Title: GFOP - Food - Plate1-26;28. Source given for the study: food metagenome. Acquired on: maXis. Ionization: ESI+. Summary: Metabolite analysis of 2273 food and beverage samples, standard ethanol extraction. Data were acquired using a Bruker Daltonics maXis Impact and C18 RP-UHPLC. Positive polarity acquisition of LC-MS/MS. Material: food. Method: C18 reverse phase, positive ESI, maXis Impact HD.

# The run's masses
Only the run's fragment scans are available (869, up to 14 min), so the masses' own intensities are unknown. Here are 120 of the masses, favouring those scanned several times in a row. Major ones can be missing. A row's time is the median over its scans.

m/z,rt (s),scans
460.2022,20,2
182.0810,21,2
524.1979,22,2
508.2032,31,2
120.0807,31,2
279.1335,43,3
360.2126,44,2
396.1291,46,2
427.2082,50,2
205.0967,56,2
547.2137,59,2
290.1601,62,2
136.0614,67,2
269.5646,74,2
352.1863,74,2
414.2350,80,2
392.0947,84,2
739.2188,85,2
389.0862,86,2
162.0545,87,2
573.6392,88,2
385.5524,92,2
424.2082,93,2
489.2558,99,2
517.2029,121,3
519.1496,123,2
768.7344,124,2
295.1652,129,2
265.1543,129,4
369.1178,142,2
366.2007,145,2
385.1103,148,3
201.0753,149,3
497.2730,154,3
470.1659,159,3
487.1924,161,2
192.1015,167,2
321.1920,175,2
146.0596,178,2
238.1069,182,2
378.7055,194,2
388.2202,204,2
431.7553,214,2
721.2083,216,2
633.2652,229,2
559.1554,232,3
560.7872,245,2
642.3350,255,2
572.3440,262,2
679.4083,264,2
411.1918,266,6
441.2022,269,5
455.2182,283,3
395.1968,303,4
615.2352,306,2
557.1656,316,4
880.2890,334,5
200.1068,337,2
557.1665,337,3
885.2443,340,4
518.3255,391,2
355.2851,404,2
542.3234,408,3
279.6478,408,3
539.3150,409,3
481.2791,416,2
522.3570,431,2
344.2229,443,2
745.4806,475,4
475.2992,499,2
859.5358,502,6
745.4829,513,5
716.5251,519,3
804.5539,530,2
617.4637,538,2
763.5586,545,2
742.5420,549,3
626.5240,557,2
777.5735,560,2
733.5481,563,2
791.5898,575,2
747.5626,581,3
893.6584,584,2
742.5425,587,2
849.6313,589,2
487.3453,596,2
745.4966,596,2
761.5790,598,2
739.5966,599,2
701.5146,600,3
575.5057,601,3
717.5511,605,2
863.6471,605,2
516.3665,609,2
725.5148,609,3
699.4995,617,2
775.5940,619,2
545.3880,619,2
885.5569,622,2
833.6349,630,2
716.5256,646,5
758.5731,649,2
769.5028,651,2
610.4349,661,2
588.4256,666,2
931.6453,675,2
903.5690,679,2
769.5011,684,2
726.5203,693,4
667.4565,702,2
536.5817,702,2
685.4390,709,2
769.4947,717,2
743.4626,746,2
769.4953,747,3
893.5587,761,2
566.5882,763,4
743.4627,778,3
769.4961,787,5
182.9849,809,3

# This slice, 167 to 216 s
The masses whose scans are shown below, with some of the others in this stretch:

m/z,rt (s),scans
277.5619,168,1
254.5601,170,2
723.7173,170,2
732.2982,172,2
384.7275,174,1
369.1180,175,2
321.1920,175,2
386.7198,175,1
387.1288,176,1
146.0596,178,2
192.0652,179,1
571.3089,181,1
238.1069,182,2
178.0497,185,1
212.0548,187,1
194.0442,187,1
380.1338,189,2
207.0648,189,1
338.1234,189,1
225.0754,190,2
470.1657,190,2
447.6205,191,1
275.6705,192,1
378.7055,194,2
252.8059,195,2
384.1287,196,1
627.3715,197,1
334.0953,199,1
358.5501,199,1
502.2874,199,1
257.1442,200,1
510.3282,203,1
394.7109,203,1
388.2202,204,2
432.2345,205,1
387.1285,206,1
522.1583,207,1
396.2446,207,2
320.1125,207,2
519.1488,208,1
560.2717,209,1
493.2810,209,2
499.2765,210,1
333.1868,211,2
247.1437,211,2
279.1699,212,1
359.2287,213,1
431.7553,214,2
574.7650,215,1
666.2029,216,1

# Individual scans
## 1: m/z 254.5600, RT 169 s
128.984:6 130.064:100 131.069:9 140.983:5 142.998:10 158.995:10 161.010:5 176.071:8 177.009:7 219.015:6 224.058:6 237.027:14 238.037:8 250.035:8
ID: No formula scored well. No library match.

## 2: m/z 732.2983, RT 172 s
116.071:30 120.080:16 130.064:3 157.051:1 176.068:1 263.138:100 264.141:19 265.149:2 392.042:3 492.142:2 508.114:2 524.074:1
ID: Low-mass fragments fit 120.080 C8H10N+, 116.071 C5H10NO2+. Commonly read as 120.080 (phenylalanine immonium), though other structures fit. No formula scored well. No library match.

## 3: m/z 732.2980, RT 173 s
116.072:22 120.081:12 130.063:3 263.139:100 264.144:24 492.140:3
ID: Low-mass fragments fit 120.081 C8H10N+. Tentative formulas, best first: C38H47NNaO12+ 0.12. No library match.

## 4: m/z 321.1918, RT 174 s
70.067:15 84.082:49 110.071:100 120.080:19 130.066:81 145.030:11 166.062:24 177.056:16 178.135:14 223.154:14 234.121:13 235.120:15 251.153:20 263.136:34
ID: Likely formula C16H24N4O3 ([M+H]+, ion C16H25N4O3+). (p = 0.90). Likely class: Cinnamic acids and derivatives. This scan alone may not settle the call.
Chance of each structure for C16H24N4O3 [M+H]+: CN=C(N)NCCCCNC(=O)C=Cc1ccc(O)c(OC)c1 (in silico): 18%; none of these: 82%
Peak assignments: 251.153 C14H21NO3+•; 223.154 C11H19N4O+ loss of C5H6O2; 177.056 C10H9O3+ loss of C6H16N4; 166.062 C7H8N3O2+ loss of C9H17NO; 130.066 C9H8N+ loss of C7H17N3O3; 120.080 C8H10N+; 110.071 C5H8N3+; 84.082 C5H10N+

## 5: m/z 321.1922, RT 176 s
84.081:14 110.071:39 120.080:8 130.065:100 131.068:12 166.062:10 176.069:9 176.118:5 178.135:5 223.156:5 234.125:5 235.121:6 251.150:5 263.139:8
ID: Low-mass fragments fit 130.065 C9H8N+, 120.080 C8H10N+, 84.081 C5H10N+. Commonly read as 130.065 (indole methylene), though other structures fit. Tentative formulas, best first: C16H25N4O3+ 0.28. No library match.

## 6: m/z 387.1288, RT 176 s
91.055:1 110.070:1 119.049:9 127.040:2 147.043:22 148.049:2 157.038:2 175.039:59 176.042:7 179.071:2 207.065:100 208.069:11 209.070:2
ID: Likely formula C17H22O10 ([M+H]+, ion C17H23O10+). (p = 0.99). Likely class: Cinnamic acids and derivatives.
Chance of each structure for C17H22O10 [M+H]+: COc1cc(C=CC(=O)OCC2OC(O)C(O)C(O)C2O)cc(OC)c1O: 11%; Sinapoylhexoside, COc1cc(C=CC(=O)OC2OC(CO)C(O)C(O)C2O)cc(OC)c1O: 10%; none of these: 79%
Peak assignments: 207.065 C11H11O4+ loss of C6H12O6; 175.039 C10H7O3+; 147.043 C9H7O2+; 119.049 C8H7O+

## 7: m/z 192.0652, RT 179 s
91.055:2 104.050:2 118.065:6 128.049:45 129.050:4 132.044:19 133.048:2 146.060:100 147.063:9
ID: C10H9NO3, seen as [M+H]+. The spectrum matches (2-oxo-2,3-dihydro-1H-indol-3-yl)acetic acid, O=C(O)CC1C(O)=Nc2ccccc21 (MSI level 2). Could also be 2-oxo-1,2,3,4-tetrahydroquinoline-4-carboxylic acid (O=C1CC(C(=O)O)c2ccccc2N1). (Organoheterocyclic compounds > Indoles and derivatives).
Peak assignments: 146.060 C9H8NO+ loss of CH2O2; 132.044 C8H6NO+ loss of C2H4O2; 128.049 C9H6N+ loss of CH2O2 + H2O; 118.065 C8H8N+ loss of C2H2O3; 104.050 C7H6N+ loss of C3H4O3

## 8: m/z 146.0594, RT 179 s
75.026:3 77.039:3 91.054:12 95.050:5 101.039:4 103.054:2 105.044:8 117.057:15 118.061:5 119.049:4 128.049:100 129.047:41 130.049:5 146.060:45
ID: Composition C9H8NO+; not identified further. (p = 1.00). Likely class: Isoquinolines and derivatives. Possibly formed in the source.
Peak assignments: 146.060 C9H8NO+ precursor; 128.049 C9H6N+ loss of H2O; 119.049 C8H7O+ loss of HCN; 117.057 C8H7N+•; 101.039 C8H5+ loss of CH3NO; 91.054 C7H7+ loss of C2HNO

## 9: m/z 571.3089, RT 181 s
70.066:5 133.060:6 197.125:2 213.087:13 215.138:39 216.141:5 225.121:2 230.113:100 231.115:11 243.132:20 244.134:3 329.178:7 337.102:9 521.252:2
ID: Likely formula C25H42N6O9 ([M+H]+, ion C25H43N6O9+). (p = 0.99).
Chance of each structure for C25H42N6O9 [M+H]+: CCC(C)C(NC(=O)C(N)CCC(=O)O)C(=O)NC(C(=O)N1CCCC1C(=O)NC(CC(N)=O)C(=O)O)C(C)C: 49%; none of these: 51%
Peak assignments: 337.102 C15H17N2O7+; 230.113 C9H16N3O4+; 215.138 C10H19N2O3+; 133.060 C4H9N2O3+; 70.066 C4H8N+

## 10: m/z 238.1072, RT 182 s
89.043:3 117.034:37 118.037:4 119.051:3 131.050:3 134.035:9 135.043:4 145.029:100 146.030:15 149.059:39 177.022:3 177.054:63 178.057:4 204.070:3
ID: Composition C12H16NO4+; not identified further. (p = 1.00).
Peak assignments: 177.054 C10H9O3+ loss of C2H7NO; 149.059 C9H9O2+ loss of C3H7NO2; 145.029 C9H5O2+; 117.034 C8H5O+ loss of C4H11NO3

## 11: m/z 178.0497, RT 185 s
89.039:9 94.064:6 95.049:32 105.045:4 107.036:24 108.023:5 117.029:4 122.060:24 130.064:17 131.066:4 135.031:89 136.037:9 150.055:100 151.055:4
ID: Composition C9H8NO3+; not identified further. (p = 1.00).
Peak assignments: 150.055 C8H8NO2+ loss of CO; 135.031 C7H5NO2+•; 122.060 C7H8NO+ loss of C2O2; 107.036 C6H5NO+•; 95.049 C6H7O+ loss of C3HNO2; 94.064 C6H8N+ loss of C3O3; 89.039 C7H5+ loss of C2H3NO3

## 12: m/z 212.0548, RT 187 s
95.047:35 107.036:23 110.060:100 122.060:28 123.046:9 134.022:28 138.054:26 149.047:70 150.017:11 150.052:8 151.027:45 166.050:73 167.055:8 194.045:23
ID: Likely DIMBOA, COc1ccc2c(c1)OC(O)C(=O)N2O (C9H9NO5, [M+H]+). (p = 0.76). Likely class: Benzoxazines.
Chance of each structure for C9H9NO5 [M+H]+: DIMBOA, COc1ccc2c(c1)OC(O)C(=O)N2O: 76%; none of these: 24%
Peak assignments: 194.045 C9H8NO4+ loss of H2O; 166.050 C8H8NO3+ loss of CH2O2; 151.027 C7H5NO3+•; 149.047 C8H7NO2+•; 138.054 C7H8NO2+ loss of C2H2O3; 122.060 C7H8NO+ loss of C2H2O4; 110.060 C6H8NO+ loss of C3H2O4; 107.036 C6H5NO+•

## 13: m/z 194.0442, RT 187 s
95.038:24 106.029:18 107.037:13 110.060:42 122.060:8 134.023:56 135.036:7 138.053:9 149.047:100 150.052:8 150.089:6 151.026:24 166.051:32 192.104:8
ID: Elutes with scan 12, and together they fit one molecule, C9H9NO5, as [M+H]+ there and [M+H-H2O]+ here. So this ion is probably C9H8NO4+.
Peak assignments: 166.051 C8H8NO3+ loss of CO; 151.026 C7H5NO3+•; 149.047 C8H7NO2+•; 134.023 C7H4NO2+ loss of C2H4O2; 122.060 C7H8NO+ loss of C2O3; 110.060 C6H8NO+ loss of C3O3; 107.037 C6H5NO+•; 106.029 C6H4NO+ loss of C3H4O3

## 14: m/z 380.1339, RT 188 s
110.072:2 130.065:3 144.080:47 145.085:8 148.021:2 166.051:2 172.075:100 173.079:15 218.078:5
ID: Likely formula C18H21NO8 ([M+H]+, ion C18H22NO8+). (p = 0.79).
Peak assignments: 172.075 C11H10NO+; 144.080 C10H10N+

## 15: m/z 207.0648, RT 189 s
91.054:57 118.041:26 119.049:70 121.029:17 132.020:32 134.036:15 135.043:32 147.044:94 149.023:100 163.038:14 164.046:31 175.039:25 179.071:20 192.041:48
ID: Composition C11H11O4+; not identified further. (p = 1.00). Likely class: Cinnamic acids and derivatives.
Peak assignments: 192.041 C10H8O4+•; 179.071 C10H11O3+ loss of CO; 175.039 C10H7O3+ loss of CH4O; 164.046 C9H8O3+•; 163.038 C9H7O3+ loss of C2H4O; 149.023 C8H5O3+ loss of C3H6O; 147.044 C9H7O2+ loss of C2H4O2; 135.043 C8H7O2+ loss of C3H4O2; 134.036 C8H6O2+•; 121.029 C7H5O2+ loss of C4H6O2; 119.049 C8H7O+ loss of C3H4O3; 118.041 C8H6O+•; 91.054 C7H7+ loss of C4H4O4

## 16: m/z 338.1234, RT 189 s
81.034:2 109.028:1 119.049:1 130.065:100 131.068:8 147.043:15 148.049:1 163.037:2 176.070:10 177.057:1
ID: Likely formula C16H19NO7 ([M+H]+, ion C16H20NO7+). (p = 0.88).
Chance of each structure for C16H19NO7 [M+H]+: Iaa-glucose, O=C(Cc1c[nH]c2ccccc12)OC1OC(CO)C(O)C(O)C1O: 35%; 1-DL-(Indole-3-acetyl)-myo-inositol, O=C(Cc1c[nH]c2ccccc12)OC1C(O)C(O)C(O)C(O)C1O: 6%; none of these: 59%
Peak assignments: 176.070 C10H10NO2+ loss of C6H10O5; 147.043 C9H7O2+ loss of C7H13NO5; 130.065 C9H8N+

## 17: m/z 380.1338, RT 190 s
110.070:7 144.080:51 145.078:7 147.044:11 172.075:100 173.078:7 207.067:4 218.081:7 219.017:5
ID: Likely formula C18H21NO8 ([M+H]+, ion C18H22NO8+). (p = 0.78).
Peak assignments: 218.081 C12H12NO3+ loss of C6H10O5; 172.075 C11H10NO+; 147.044 C9H7O2+; 144.080 C10H10N+

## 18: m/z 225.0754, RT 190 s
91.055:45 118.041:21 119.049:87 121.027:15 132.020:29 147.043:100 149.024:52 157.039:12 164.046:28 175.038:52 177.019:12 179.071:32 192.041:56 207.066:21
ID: Level 2: Sinapic acid | C11H12O5 | [M+H]+ | COc1cc(C=CC(=O)O)cc(OC)c1O. Class: Phenylpropanoids and polyketides > Cinnamic acids and derivatives.
Peak assignments: 207.066 C11H11O4+ loss of H2O; 192.041 C10H8O4+•; 179.071 C10H11O3+ loss of CH2O2; 177.019 C9H5O4+; 175.038 C10H7O3+; 164.046 C9H8O3+•; 149.024 C8H5O3+ loss of C3H8O2; 147.043 C9H7O2+ coumaroyl acylium; 121.027 C7H5O2+ loss of C4H8O3; 119.049 C8H7O+ loss of C3H6O4; 118.041 C8H6O+•; 91.055 C7H7+ benzyl/tropylium

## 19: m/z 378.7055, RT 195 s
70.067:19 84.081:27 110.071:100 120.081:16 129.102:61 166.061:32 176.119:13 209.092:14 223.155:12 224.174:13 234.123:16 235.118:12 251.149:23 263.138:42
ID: Low-mass fragments fit 120.081 C8H10N+, 84.081 C5H10N+. Commonly read as 120.081 (phenylalanine immonium), 84.081 (lysine or pipecolate immonium), though other structures fit. No formula scored well. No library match.

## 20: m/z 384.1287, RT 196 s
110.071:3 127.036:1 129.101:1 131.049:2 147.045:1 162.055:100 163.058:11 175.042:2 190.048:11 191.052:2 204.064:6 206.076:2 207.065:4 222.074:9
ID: Likely formula C17H21NO9 ([M+H]+, ion C17H22NO9+). (p = 0.76).
Peak assignments: 207.065 C11H11O4+ loss of C6H11NO5; 204.064 C11H10NO3+ loss of C6H12O6; 162.055 C9H8NO2+

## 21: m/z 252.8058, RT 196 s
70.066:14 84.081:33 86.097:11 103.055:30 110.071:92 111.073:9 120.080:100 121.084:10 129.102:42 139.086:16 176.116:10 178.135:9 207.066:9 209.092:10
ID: No formula scored well. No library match.

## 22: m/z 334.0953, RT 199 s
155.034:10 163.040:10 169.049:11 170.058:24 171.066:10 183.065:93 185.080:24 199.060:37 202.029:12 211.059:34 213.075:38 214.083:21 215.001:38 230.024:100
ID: Tentative composition C20H13N3NaO+. This ion alone may not settle the call. Much of the strong signal is not assigned to this ion.

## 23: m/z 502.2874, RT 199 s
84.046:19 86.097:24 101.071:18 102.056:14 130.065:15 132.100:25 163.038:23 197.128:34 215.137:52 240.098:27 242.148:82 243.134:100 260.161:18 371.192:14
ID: Composition C22H40N5O8+; not identified further. (p = 0.96).
Peak assignments: 371.192 C16H27N4O6+ loss of C6H13NO2; 260.161 C11H22N3O4+; 243.134 C11H19N2O4+; 242.148 C11H20N3O3+; 240.098 C10H14N3O4+; 197.128 C10H17N2O2+; 163.038 C7H5N3O2+•; 130.065 C9H8N+; 102.056 C4H8NO2+; 101.071 C4H9N2O+; 86.097 C5H12N+

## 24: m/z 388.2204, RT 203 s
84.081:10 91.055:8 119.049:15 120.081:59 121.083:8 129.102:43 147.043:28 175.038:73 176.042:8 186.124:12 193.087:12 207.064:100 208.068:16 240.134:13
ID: Low-mass fragments fit 120.081 C8H10N+, 91.055 C7H7+, 84.081 C5H10N+. Commonly read as 120.081 (phenylalanine immonium), though other structures fit. No formula scored well. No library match.

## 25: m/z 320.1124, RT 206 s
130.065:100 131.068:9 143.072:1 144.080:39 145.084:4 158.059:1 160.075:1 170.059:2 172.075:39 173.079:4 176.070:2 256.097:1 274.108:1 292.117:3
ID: Composition C16H18NO6+; not identified further. (p = 0.96).
Peak assignments: 172.075 C11H10NO+ loss of C5H8O5; 144.080 C10H10N+ loss of C6H8O6; 130.065 C9H8N+ loss of C7H10O6

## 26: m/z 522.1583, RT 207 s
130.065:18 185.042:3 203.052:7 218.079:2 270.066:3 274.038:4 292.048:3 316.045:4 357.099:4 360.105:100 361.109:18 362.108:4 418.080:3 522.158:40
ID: Likely formula C22H29NO12 ([M+Na]+, ion C22H29NNaO12+). (p = 0.94). Likely class: Indoles and derivatives.
Chance of each structure for C22H29NO12 [M+Na]+: O=C(Cc1c[nH]c2ccccc12)OC1C(O)C(O)C(O)C(OC2OC(CO)C(O)C(O)C2O)C1O: 8%; O=C(Cc1c[nH]c2ccccc12)OC1C(OC2(CO)OC(CO)C(O)C2O)OC(CO)C(O)C1O (in silico): 5%; O=C(Cc1c[nH]c2ccccc12)OCC1OC(OC2(CO)OC(CO)C(O)C2O)C(O)C(O)C1O: 5%; none of these: 82%
Peak assignments: 522.158 C22H29NNaO12+ precursor; 360.105 C16H19NNaO7+ loss of C6H10O5; 203.052 C6H12NaO6+; 130.065 C9H8N+

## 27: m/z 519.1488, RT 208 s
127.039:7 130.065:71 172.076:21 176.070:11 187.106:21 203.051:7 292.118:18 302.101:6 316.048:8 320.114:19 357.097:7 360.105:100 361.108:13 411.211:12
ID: Low-mass fragments fit 130.065 C9H8N+, 127.039 C6H7O3+. Commonly read as 130.065 (indole methylene), though other structures fit. No formula scored well. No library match.

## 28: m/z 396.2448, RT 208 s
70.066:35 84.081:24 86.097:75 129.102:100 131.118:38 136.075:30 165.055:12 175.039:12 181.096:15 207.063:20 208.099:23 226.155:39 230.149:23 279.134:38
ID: Low-mass fragments fit 86.097 C5H12N+, 84.081 C5H10N+, 70.066 C4H8N+. Commonly read as 86.097 (leucine or isoleucine immonium), 84.081 (lysine or pipecolate immonium), 70.066 (proline immonium), though other structures fit. No formula scored well. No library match.

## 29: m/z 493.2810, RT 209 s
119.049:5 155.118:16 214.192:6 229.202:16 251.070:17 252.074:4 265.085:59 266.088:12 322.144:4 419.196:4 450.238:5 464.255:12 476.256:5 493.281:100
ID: Tentatively O=C1C2c3cc(ccc3OC2c2ccc(O)cc2)C2CC(O)=NCCCN1CCCCNCCCN2 or a related isomer (C28H36N4O4, [M+H]+). (p = 0.51).
Chance of each structure for C28H36N4O4 [M+H]+: O=C1C2c3cc(ccc3OC2c2ccc(O)cc2)C2CC(O)=NCCCN1CCCCNCCCN2: 35%; O=C1CC2NCCCNCCCCN(CCCN1)C(=O)C=Cc1ccc(O)c(c1)Oc1ccc2cc1: 12%; O=C1CC2NCCCNCCCCN(CCCN1)C(=O)C1c3c(cccc32)OC1c1ccc(O)cc1: 11%; O=C1CC2NCCCCNCCCN(CCCN1)C(=O)C1c3cc2ccc3OC1c1ccc(O)cc1: 6%; none of these: 36%
Peak assignments: 493.281 C28H37N4O4+ precursor; 476.256 C28H34N3O4+ loss of NH3; 464.255 C27H34N3O4+ loss of CH3N; 450.238 C26H32N3O4+ loss of C2H5N; 419.196 C25H27N2O4+ loss of C3H10N2; 322.144 C20H20NO3+ loss of C8H17N3O; 265.085 C17H13O3+; 251.070 C16H11O3+; 229.202 C11H25N4O+; 214.192 C11H24N3O+; 155.118 C8H15N2O+; 119.049 C8H7O+

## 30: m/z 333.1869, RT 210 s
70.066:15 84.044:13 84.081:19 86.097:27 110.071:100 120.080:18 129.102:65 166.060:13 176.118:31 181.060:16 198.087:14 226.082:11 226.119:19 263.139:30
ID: Low-mass fragments fit 120.080 C8H10N+, 86.097 C5H12N+, 84.081 C5H10N+, 84.044 C4H6NO+. Commonly read as 120.080 (phenylalanine immonium), 86.097 (leucine or isoleucine immonium), 84.081 (lysine or pipecolate immonium), though other structures fit. No formula scored well. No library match.

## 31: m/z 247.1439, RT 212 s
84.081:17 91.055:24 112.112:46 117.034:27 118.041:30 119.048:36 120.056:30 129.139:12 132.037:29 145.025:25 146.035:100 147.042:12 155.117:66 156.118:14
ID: Tentative formulas, best first: C14H19N2O2+ 0.75. Assuming C14H19N2O2+: fragment formulas: 155.117 C8H15N2O+, 119.048 C8H7O+, 117.034 C8H5O+, 112.112 C7H14N+, 91.055 C7H7+, 84.081 C5H10N+. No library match.

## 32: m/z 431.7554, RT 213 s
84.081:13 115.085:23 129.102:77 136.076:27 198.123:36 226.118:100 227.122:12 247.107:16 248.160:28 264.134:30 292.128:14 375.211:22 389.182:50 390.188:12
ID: Low-mass fragments fit 84.081 C5H10N+. No formula scored well. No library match.

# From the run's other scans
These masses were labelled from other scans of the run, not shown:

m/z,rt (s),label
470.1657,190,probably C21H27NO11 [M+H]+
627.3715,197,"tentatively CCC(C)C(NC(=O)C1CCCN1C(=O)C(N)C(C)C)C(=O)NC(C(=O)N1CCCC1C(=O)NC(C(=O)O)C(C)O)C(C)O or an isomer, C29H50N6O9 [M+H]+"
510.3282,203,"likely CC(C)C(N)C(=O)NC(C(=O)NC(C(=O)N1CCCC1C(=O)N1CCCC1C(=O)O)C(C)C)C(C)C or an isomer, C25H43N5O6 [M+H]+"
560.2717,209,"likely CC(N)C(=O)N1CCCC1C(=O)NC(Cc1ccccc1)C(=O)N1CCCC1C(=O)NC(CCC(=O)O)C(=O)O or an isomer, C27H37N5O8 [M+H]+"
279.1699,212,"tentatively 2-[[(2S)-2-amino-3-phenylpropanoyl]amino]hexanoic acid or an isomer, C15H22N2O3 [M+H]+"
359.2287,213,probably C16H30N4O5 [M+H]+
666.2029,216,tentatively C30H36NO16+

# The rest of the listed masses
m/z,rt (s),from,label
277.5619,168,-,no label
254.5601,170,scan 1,no label
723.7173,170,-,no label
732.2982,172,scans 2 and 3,no label
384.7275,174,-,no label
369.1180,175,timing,probably [M+H-H2O]+ of the molecule that gives 387.1288 (C17H22O10)
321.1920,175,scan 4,probably C16H24N4O3 [M+H]+
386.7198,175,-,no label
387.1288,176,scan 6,probably C17H22O10 [M+H]+
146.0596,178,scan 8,C9H8NO+
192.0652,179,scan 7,"putatively (2-oxo-2,3-dihydro-1H-indol-3-yl)acetic acid or an isomer, C10H9NO3 [M+H]+"
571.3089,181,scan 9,probably C25H42N6O9 [M+H]+
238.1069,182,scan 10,C12H16NO4+
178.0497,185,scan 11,C9H8NO3+
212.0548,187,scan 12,"likely DIMBOA, C9H9NO5 [M+H]+"
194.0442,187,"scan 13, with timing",probably [M+H-H2O]+ of the molecule that gives 212.0548 (likely DIMBOA)
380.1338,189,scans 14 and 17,probably C18H21NO8 [M+H]+
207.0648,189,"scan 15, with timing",probably [M+H-H2O]+ of the molecule that gives 225.0754 (putatively Sinapic acid)
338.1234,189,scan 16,probably C16H19NO7 [M+H]+
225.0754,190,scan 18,"putatively Sinapic acid, C11H12O5 [M+H]+"
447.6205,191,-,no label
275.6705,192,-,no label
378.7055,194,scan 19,no label
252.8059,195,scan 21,no label
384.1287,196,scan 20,probably C17H21NO9 [M+H]+
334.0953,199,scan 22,tentatively C20H13N3NaO+ (the spectrum may be mixed)
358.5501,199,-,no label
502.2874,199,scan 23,C22H40N5O8+
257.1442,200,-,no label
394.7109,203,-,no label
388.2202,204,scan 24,no label
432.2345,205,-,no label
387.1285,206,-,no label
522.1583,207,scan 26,probably C22H29NO12 [M+Na]+
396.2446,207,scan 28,no label
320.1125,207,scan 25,C16H18NO6+
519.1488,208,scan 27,no label
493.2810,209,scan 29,"tentatively O=C1C2c3cc(ccc3OC2c2ccc(O)cc2)C2CC(O)=NCCCN1CCCCNCCCN2 or an isomer, C28H36N4O4 [M+H]+"
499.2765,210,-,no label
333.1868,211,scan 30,no label
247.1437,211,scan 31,no label
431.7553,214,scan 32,no label
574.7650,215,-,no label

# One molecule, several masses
- At 176 s, 2 masses probably come from one molecule, C17H22O10: 387.1288 [M+H]+ and 369.1180 [M+H-H2O]+.
- At 187 s, 2 masses probably come from one molecule, likely DIMBOA (C9H9NO5): 212.0548 [M+H]+ and 194.0442 [M+H-H2O]+.
- At 190 s, 2 masses probably come from one molecule, putatively Sinapic acid (C11H12O5): 225.0754 [M+H]+ and 207.0648 [M+H-H2O]+.